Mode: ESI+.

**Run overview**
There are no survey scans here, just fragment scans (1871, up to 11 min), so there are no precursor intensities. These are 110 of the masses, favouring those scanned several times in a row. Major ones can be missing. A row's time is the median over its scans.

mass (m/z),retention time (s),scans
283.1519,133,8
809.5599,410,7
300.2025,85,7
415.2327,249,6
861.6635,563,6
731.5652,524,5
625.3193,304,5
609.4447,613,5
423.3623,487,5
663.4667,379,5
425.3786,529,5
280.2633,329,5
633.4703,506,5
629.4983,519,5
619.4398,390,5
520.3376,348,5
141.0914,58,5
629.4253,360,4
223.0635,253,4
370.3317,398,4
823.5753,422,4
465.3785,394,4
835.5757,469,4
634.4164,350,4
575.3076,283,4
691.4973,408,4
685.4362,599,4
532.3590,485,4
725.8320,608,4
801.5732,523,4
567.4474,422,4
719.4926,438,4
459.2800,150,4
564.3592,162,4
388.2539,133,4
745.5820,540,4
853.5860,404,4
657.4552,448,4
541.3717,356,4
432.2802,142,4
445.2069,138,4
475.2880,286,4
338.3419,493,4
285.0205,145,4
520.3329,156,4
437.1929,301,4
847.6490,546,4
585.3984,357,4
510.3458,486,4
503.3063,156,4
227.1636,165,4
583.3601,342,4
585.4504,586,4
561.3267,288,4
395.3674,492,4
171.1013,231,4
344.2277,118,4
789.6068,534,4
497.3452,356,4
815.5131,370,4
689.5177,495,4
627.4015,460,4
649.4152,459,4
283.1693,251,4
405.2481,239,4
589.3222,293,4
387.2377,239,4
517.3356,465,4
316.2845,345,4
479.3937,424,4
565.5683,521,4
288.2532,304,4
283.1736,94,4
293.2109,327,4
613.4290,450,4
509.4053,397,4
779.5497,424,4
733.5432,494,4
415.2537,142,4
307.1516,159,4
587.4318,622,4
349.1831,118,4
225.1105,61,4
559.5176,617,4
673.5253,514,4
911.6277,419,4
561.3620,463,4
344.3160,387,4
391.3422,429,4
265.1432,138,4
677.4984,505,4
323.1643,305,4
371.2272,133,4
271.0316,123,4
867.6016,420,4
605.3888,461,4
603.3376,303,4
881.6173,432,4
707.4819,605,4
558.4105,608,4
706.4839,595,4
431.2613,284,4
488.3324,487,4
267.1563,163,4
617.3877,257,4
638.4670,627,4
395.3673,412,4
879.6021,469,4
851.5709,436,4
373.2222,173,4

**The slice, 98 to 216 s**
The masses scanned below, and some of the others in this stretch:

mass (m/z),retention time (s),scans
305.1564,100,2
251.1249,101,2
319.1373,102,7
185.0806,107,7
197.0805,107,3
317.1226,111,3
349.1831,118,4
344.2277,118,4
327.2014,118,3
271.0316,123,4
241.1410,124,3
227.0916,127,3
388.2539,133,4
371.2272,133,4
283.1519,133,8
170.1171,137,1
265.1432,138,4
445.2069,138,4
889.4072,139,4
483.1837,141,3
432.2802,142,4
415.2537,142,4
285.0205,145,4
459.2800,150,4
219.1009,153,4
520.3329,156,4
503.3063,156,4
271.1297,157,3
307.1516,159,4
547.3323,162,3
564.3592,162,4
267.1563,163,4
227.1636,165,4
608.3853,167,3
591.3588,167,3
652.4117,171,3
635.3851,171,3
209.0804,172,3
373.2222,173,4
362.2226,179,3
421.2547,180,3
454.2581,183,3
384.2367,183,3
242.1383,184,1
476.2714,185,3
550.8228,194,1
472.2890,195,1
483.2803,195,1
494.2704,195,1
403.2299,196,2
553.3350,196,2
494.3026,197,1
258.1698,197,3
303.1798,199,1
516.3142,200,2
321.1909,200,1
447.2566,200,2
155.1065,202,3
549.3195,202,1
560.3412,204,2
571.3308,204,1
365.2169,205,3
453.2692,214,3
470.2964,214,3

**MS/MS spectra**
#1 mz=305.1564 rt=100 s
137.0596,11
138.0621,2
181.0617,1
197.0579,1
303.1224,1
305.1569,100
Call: Tentatively Hexaethylene glycol, OCCOCCOCCOCCOCCOCCO (C12H26O7, [M+Na]+). Another ion of the same compound would help confirm this. Estimated probability 0.52.
Fragment ions:
305.1569 C12H26NaO7+ (precursor)
137.0596 C8H9O2+

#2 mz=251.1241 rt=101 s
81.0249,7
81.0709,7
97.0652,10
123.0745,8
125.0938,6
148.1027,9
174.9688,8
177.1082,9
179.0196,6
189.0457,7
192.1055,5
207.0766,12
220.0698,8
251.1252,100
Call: Tentative composition C12H20NaO4+. A better scan would help confirm this.

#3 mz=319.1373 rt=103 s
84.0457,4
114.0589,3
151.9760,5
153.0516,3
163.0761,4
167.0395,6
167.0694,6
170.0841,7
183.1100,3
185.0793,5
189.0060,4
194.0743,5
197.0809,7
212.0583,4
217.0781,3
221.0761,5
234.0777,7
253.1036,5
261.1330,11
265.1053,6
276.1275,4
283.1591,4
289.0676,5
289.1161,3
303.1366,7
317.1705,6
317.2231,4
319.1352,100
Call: Tentative composition C12H24NaO8+. A better scan would help confirm this.

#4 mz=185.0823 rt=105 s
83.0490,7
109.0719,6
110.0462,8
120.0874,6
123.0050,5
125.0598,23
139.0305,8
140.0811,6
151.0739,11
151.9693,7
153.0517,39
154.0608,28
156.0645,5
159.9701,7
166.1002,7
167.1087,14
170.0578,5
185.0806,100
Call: Fragments with one fitting formula: 125.0598 C7H9O2+, 83.0490 C5H7O+.

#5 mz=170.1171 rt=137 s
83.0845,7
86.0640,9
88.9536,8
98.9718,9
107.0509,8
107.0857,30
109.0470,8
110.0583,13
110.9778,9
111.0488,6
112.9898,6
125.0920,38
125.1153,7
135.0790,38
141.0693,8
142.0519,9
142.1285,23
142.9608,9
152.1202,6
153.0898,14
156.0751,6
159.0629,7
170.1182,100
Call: Tentative composition C9H16NO2+.

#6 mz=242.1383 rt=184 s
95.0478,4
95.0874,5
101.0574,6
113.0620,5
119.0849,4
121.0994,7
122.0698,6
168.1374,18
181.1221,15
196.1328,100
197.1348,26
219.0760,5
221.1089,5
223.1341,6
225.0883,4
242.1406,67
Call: Losses from the precursor: CH2O2 to 196.1328, C2H2O3 to 168.1374. Tentative formulas, best first: C12H20NO4+, score 0.74. If right, neutral C12H19NO4, [M+H]+. Under C12H20NO4+: fragment formulas: 196.1328 C11H18NO2+, 181.1221 C11H17O2+, 168.1374 C10H18NO+, 119.0849 C9H11+.

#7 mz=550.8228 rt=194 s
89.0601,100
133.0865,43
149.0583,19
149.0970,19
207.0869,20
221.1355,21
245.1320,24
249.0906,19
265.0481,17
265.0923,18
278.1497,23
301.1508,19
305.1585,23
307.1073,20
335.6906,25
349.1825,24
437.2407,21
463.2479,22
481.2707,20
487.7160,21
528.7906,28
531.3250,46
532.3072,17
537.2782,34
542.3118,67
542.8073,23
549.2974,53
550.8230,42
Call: Fragments with one fitting formula: 133.0865 C6H13O3+, 89.0601 C4H9O2+. Commonly read as 133.0865 (polyethylene glycol unit), 89.0601 (polyethylene glycol unit), though other structures fit.

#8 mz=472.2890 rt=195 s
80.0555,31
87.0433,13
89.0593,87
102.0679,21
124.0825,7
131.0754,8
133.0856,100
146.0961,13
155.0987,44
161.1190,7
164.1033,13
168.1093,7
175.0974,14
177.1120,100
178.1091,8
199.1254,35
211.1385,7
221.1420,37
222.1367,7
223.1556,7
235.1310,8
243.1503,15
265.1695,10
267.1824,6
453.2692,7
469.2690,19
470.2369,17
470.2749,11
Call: Tentative composition C24H42NO8+. A better scan would help confirm this. Estimated probability 0.76.
Fragment ions:
177.1120 C8H17O4+
146.0961 C10H12N+
133.0856 C6H13O3+
89.0593 C4H9O2+
87.0433 C4H7O2+

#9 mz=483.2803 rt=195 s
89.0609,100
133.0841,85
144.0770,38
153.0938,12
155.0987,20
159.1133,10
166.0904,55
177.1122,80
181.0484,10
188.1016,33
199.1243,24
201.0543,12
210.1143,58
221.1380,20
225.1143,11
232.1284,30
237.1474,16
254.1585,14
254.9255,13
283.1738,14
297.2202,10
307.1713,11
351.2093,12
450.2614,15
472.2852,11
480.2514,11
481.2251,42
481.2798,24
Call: Tentative composition C22H43O11+. Another ion of the same compound would help confirm this. Much of the strong signal is not assigned to this ion.

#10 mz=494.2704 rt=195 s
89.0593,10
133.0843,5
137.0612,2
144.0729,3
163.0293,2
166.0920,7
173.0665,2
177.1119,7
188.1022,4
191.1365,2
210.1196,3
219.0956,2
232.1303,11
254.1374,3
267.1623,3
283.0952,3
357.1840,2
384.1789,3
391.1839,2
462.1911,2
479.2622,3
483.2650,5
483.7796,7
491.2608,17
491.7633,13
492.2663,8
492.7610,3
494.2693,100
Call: Tentative composition C24H41NNaO8+. Another ion of the same compound would help confirm this.

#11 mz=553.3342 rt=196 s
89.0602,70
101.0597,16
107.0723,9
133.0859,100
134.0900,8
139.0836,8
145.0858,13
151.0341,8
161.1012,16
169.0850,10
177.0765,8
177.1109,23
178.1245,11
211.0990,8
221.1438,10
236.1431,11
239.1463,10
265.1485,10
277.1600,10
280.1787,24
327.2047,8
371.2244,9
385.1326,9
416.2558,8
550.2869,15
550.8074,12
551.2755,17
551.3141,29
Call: Fragments with one fitting formula: 145.0858 C7H13O3+, 133.0859 C6H13O3+, 101.0597 C5H9O2+, 89.0602 C4H9O2+. Commonly read as 133.0859 (polyethylene glycol unit), 89.0602 (polyethylene glycol unit), though other structures fit.

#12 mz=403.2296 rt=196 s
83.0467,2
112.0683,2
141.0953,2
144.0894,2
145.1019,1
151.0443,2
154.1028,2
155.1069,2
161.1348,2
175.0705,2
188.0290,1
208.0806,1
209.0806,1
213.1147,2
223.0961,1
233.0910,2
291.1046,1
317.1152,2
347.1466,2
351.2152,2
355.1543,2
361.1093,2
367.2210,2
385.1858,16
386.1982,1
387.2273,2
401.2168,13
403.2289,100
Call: Tentative composition C24H35O3S+. A better scan would help confirm this.

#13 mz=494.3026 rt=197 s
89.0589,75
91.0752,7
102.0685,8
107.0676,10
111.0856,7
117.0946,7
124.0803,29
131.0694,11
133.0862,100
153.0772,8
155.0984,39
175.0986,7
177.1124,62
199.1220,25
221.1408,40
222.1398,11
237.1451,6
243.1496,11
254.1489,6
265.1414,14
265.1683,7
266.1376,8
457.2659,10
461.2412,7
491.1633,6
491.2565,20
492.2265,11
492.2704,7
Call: Fragments with one fitting formula: 133.0862 C6H13O3+, 91.0752 C4H11O2+, 89.0589 C4H9O2+. Commonly read as 133.0862 (polyethylene glycol unit), 89.0589 (polyethylene glycol unit), though other structures fit.

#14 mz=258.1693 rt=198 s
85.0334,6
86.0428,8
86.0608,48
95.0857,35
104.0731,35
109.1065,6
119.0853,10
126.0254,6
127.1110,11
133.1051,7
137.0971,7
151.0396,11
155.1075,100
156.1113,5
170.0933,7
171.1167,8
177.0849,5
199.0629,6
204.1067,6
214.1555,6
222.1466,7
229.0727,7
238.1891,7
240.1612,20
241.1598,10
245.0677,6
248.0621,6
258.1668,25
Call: C13H24NO4+; most likely C13H23NO4 as [M+H]+. No structure assigned.

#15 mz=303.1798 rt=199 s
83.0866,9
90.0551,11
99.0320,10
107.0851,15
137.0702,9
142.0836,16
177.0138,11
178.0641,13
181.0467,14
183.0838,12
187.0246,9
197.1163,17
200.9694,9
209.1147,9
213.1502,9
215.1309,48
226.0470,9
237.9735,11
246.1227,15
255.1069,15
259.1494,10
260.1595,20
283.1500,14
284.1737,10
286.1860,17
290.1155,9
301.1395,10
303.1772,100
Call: Fragments with one fitting formula: 107.0851 C8H11+, 90.0551 C3H8NO2+.

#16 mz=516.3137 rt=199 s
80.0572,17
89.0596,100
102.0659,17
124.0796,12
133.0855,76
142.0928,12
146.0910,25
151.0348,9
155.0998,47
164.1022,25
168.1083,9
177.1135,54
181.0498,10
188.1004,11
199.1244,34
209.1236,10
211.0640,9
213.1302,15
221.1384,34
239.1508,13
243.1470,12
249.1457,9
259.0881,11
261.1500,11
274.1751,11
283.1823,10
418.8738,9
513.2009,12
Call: Tentative composition C26H46NO9+. A better scan would help confirm this.

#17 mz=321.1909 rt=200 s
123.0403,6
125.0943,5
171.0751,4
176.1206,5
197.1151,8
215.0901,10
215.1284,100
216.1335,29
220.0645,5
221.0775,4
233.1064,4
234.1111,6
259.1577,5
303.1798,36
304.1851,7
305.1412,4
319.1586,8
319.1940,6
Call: Tentative composition C16H25N4O3+. A better scan would help confirm this. Estimated probability 0.71.
Chance of each structure for C16H24N4O3 [M+H]+:
0.30 CN1CCN(c2ccc([N+](=O)[O-])c(NCC3CCCO3)c2)CC1
0.05 CCNc1cc(N2CCN(C(=O)C(C)C)CC2)ccc1[N+](=O)[O-]
0.65 something else
Fragment ions:
303.1798 C16H23N4O2+
215.1284 C12H15N4+

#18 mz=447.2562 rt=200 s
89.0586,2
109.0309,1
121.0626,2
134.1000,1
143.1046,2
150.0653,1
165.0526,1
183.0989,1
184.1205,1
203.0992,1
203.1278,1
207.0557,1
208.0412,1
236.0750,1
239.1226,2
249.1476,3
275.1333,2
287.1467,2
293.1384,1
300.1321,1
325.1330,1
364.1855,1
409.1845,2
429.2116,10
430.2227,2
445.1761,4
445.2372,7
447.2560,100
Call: Fragments with one fitting formula: 150.0653 C7H8N3O+.

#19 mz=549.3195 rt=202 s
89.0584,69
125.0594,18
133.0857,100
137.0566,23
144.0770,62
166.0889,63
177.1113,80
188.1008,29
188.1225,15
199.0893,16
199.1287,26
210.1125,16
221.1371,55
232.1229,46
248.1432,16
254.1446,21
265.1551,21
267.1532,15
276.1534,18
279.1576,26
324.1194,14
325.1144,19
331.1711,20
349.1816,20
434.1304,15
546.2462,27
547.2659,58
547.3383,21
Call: Fragments with one fitting formula: 133.0857 C6H13O3+, 125.0594 C7H9O2+. Commonly read as 133.0857 (polyethylene glycol unit), though other structures fit.

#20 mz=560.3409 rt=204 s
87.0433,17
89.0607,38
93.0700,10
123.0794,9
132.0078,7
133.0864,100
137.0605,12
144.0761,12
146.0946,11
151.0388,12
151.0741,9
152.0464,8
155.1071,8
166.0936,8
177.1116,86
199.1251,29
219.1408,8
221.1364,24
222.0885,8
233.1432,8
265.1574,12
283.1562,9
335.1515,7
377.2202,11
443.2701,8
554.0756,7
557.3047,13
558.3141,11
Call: Tentative composition C28H50NO10+. A better scan would help confirm this. Estimated probability 0.83.
Fragment ions:
265.1574 C19H21O+
177.1116 C8H17O4+
155.1071 C9H15O2+
151.0388 C8H7O3+
137.0605 C8H9O2+
133.0864 C6H13O3+
123.0794 C8H11O+
93.0700 C7H9+
87.0433 C4H7O2+

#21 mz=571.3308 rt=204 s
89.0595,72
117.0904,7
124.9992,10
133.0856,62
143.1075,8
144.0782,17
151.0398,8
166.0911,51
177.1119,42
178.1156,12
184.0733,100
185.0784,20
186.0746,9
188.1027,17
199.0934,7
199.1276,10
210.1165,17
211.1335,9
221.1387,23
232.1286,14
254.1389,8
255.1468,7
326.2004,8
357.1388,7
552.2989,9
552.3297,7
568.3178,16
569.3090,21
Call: Fragments with one fitting formula: 133.0856 C6H13O3+, 89.0595 C4H9O2+. Commonly read as 133.0856 (polyethylene glycol unit), 89.0595 (polyethylene glycol unit), though other structures fit.

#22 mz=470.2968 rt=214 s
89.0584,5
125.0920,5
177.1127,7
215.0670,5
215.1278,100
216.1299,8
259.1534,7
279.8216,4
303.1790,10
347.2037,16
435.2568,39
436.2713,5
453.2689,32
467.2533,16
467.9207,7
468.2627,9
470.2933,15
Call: C21H44NO10+; most likely C21H40O10 as [M+NH4]+. No structure assigned. Estimated probability 0.93.
Chance of each structure for C21H40O10 [M+NH4]+:
0.17 O=C(O)CCCCCCCC(=O)OCCOCCOCCOCCOCCOCCO (in silico)
0.83 something else
Fragment ions:
470.2933 C21H44NO10+ (precursor)
453.2689 C21H41O10+
435.2568 C21H39O9+
215.1278 C11H19O4+
177.1127 C8H17O4+

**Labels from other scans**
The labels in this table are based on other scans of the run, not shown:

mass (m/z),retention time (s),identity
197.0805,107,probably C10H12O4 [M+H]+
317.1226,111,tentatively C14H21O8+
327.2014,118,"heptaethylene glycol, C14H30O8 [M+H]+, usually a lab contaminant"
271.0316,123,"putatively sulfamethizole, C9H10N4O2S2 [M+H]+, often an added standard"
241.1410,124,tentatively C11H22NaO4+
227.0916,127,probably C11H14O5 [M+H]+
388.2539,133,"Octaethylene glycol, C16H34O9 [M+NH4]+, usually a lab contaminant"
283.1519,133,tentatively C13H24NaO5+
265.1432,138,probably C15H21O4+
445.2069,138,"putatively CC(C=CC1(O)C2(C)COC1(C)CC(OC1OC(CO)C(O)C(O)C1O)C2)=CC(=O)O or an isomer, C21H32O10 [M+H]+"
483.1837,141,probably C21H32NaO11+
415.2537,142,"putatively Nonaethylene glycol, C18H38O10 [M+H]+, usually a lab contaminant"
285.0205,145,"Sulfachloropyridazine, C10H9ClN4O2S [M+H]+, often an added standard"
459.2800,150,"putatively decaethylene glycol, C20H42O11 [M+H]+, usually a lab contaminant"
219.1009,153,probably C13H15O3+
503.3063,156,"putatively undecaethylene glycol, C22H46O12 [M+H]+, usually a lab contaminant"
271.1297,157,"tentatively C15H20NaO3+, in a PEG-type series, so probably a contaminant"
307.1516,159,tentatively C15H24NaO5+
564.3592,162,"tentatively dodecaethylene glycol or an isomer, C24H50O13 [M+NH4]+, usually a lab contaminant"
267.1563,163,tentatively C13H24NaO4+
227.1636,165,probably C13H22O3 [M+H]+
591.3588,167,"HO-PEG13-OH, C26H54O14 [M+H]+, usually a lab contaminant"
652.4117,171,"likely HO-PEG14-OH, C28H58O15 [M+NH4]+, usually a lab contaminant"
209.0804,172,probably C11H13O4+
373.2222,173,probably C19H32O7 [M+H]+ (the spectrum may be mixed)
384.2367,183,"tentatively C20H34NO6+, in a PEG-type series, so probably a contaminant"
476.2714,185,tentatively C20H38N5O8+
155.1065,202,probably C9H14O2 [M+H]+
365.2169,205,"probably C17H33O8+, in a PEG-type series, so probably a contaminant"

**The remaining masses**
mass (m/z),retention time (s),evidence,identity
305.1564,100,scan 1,"tentatively Hexaethylene glycol, C12H26O7 [M+Na]+, usually a lab contaminant"
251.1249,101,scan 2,tentatively C12H20NaO4+
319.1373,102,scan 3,tentatively C12H24NaO8+
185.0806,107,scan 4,no label
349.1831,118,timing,"probably [M+Na]+ of the molecule that gives 327.2014 (heptaethylene glycol), usually a lab contaminant"
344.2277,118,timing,"probably [M+NH4]+ of the molecule that gives 327.2014 (heptaethylene glycol), usually a lab contaminant"
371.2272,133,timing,"probably [M+H]+ of the molecule that gives 388.2539 (Octaethylene glycol), usually a lab contaminant"
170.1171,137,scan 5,tentatively C9H16NO2+
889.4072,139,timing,probably [2M+H]+ of the molecule that gives 445.2069 (C21H32O10)
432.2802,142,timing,"probably [M+NH4]+ of the molecule that gives 415.2537 (putatively Nonaethylene glycol), usually a lab contaminant"
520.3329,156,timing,"probably [M+NH4]+ of the molecule that gives 503.3063 (putatively undecaethylene glycol), usually a lab contaminant"
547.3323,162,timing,"probably [M+H]+ of the molecule that gives 564.3592 (tentatively dodecaethylene glycol or an isomer), usually a lab contaminant"
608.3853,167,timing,"probably [M+NH4]+ of the molecule that gives 591.3588 (HO-PEG13-OH), usually a lab contaminant"
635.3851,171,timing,"probably [M+H]+ of the molecule that gives 652.4117 (likely HO-PEG14-OH), usually a lab contaminant"
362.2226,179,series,"likely an ethoxylated polymer, in a series 44.026 Da apart in neutral mass"
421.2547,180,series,"likely an ethoxylated polymer, in a series 44.026 Da apart in neutral mass"
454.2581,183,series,"likely an ethoxylated polymer, in a series 44.026 Da apart in neutral mass"
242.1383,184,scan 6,no label
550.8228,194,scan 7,no label
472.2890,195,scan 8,"tentatively C24H42NO8+, in a PEG-type series, so probably a contaminant"
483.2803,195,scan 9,tentatively C22H43O11+ (the spectrum may be mixed)
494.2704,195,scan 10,tentatively C24H41NNaO8+
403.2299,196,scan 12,tentatively C24H35O3S+
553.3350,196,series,"likely an ethoxylated polymer, in a series 44.026 Da apart in neutral mass"
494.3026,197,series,"likely an ethoxylated polymer, in a series 44.026 Da apart in neutral mass"
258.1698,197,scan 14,probably C13H23NO4 [M+H]+
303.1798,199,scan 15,no label
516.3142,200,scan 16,"tentatively C26H46NO9+, in a PEG-type series, so probably a contaminant"
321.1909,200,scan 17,tentatively C16H25N4O3+
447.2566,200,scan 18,no label
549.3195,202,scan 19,no label
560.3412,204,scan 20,"tentatively C28H50NO10+, in a PEG-type series, so probably a contaminant"
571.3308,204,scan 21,no label
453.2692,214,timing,"probably [M+H]+ of the molecule that gives 470.2964 (C21H40O10), in a PEG-type series, so probably a contaminant"
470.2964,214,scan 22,"probably C21H40O10 [M+NH4]+, in a PEG-type series, so probably a contaminant"

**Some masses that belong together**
- At 118 s, 3 masses probably come from one molecule, heptaethylene glycol (C14H30O8), usually a lab contaminant: 327.2014 [M+H]+, 349.1831 [M+Na]+ and 344.2277 [M+NH4]+.
- At 133 s, 2 masses probably come from one molecule, Octaethylene glycol (C16H34O9), usually a lab contaminant: 388.2539 [M+NH4]+ and 371.2272 [M+H]+.
- At 138 s, 2 masses probably come from one molecule, putatively CC(C=CC1(O)C2(C)COC1(C)CC(OC1OC(CO)C(O)C(O)C1O)C2)=CC(=O)O or an isomer (C21H32O10): 445.2069 [M+H]+ and 889.4072 [2M+H]+.
- At 142 s, 2 masses probably come from one molecule, putatively Nonaethylene glycol (C18H38O10), usually a lab contaminant: 415.2537 [M+H]+ and 432.2802 [M+NH4]+.
- At 156 s, 2 masses probably come from one molecule, putatively undecaethylene glycol (C22H46O12), usually a lab contaminant: 503.3063 [M+H]+ and 520.3329 [M+NH4]+.
- At 162 s, 2 masses probably come from one molecule, tentatively dodecaethylene glycol or an isomer (C24H50O13), usually a lab contaminant: 564.3592 [M+NH4]+ and 547.3323 [M+H]+.
- At 167 s, 2 masses probably come from one molecule, HO-PEG13-OH (C26H54O14), usually a lab contaminant: 591.3588 [M+H]+ and 608.3853 [M+NH4]+.
- At 171 s, 2 masses probably come from one molecule, likely HO-PEG14-OH (C28H58O15), usually a lab contaminant: 652.4117 [M+NH4]+ and 635.3851 [M+H]+.
- At 214 s, 2 masses probably come from one molecule, C21H40O10, in a PEG-type series, so probably a contaminant: 470.2964 [M+NH4]+ and 453.2692 [M+H]+.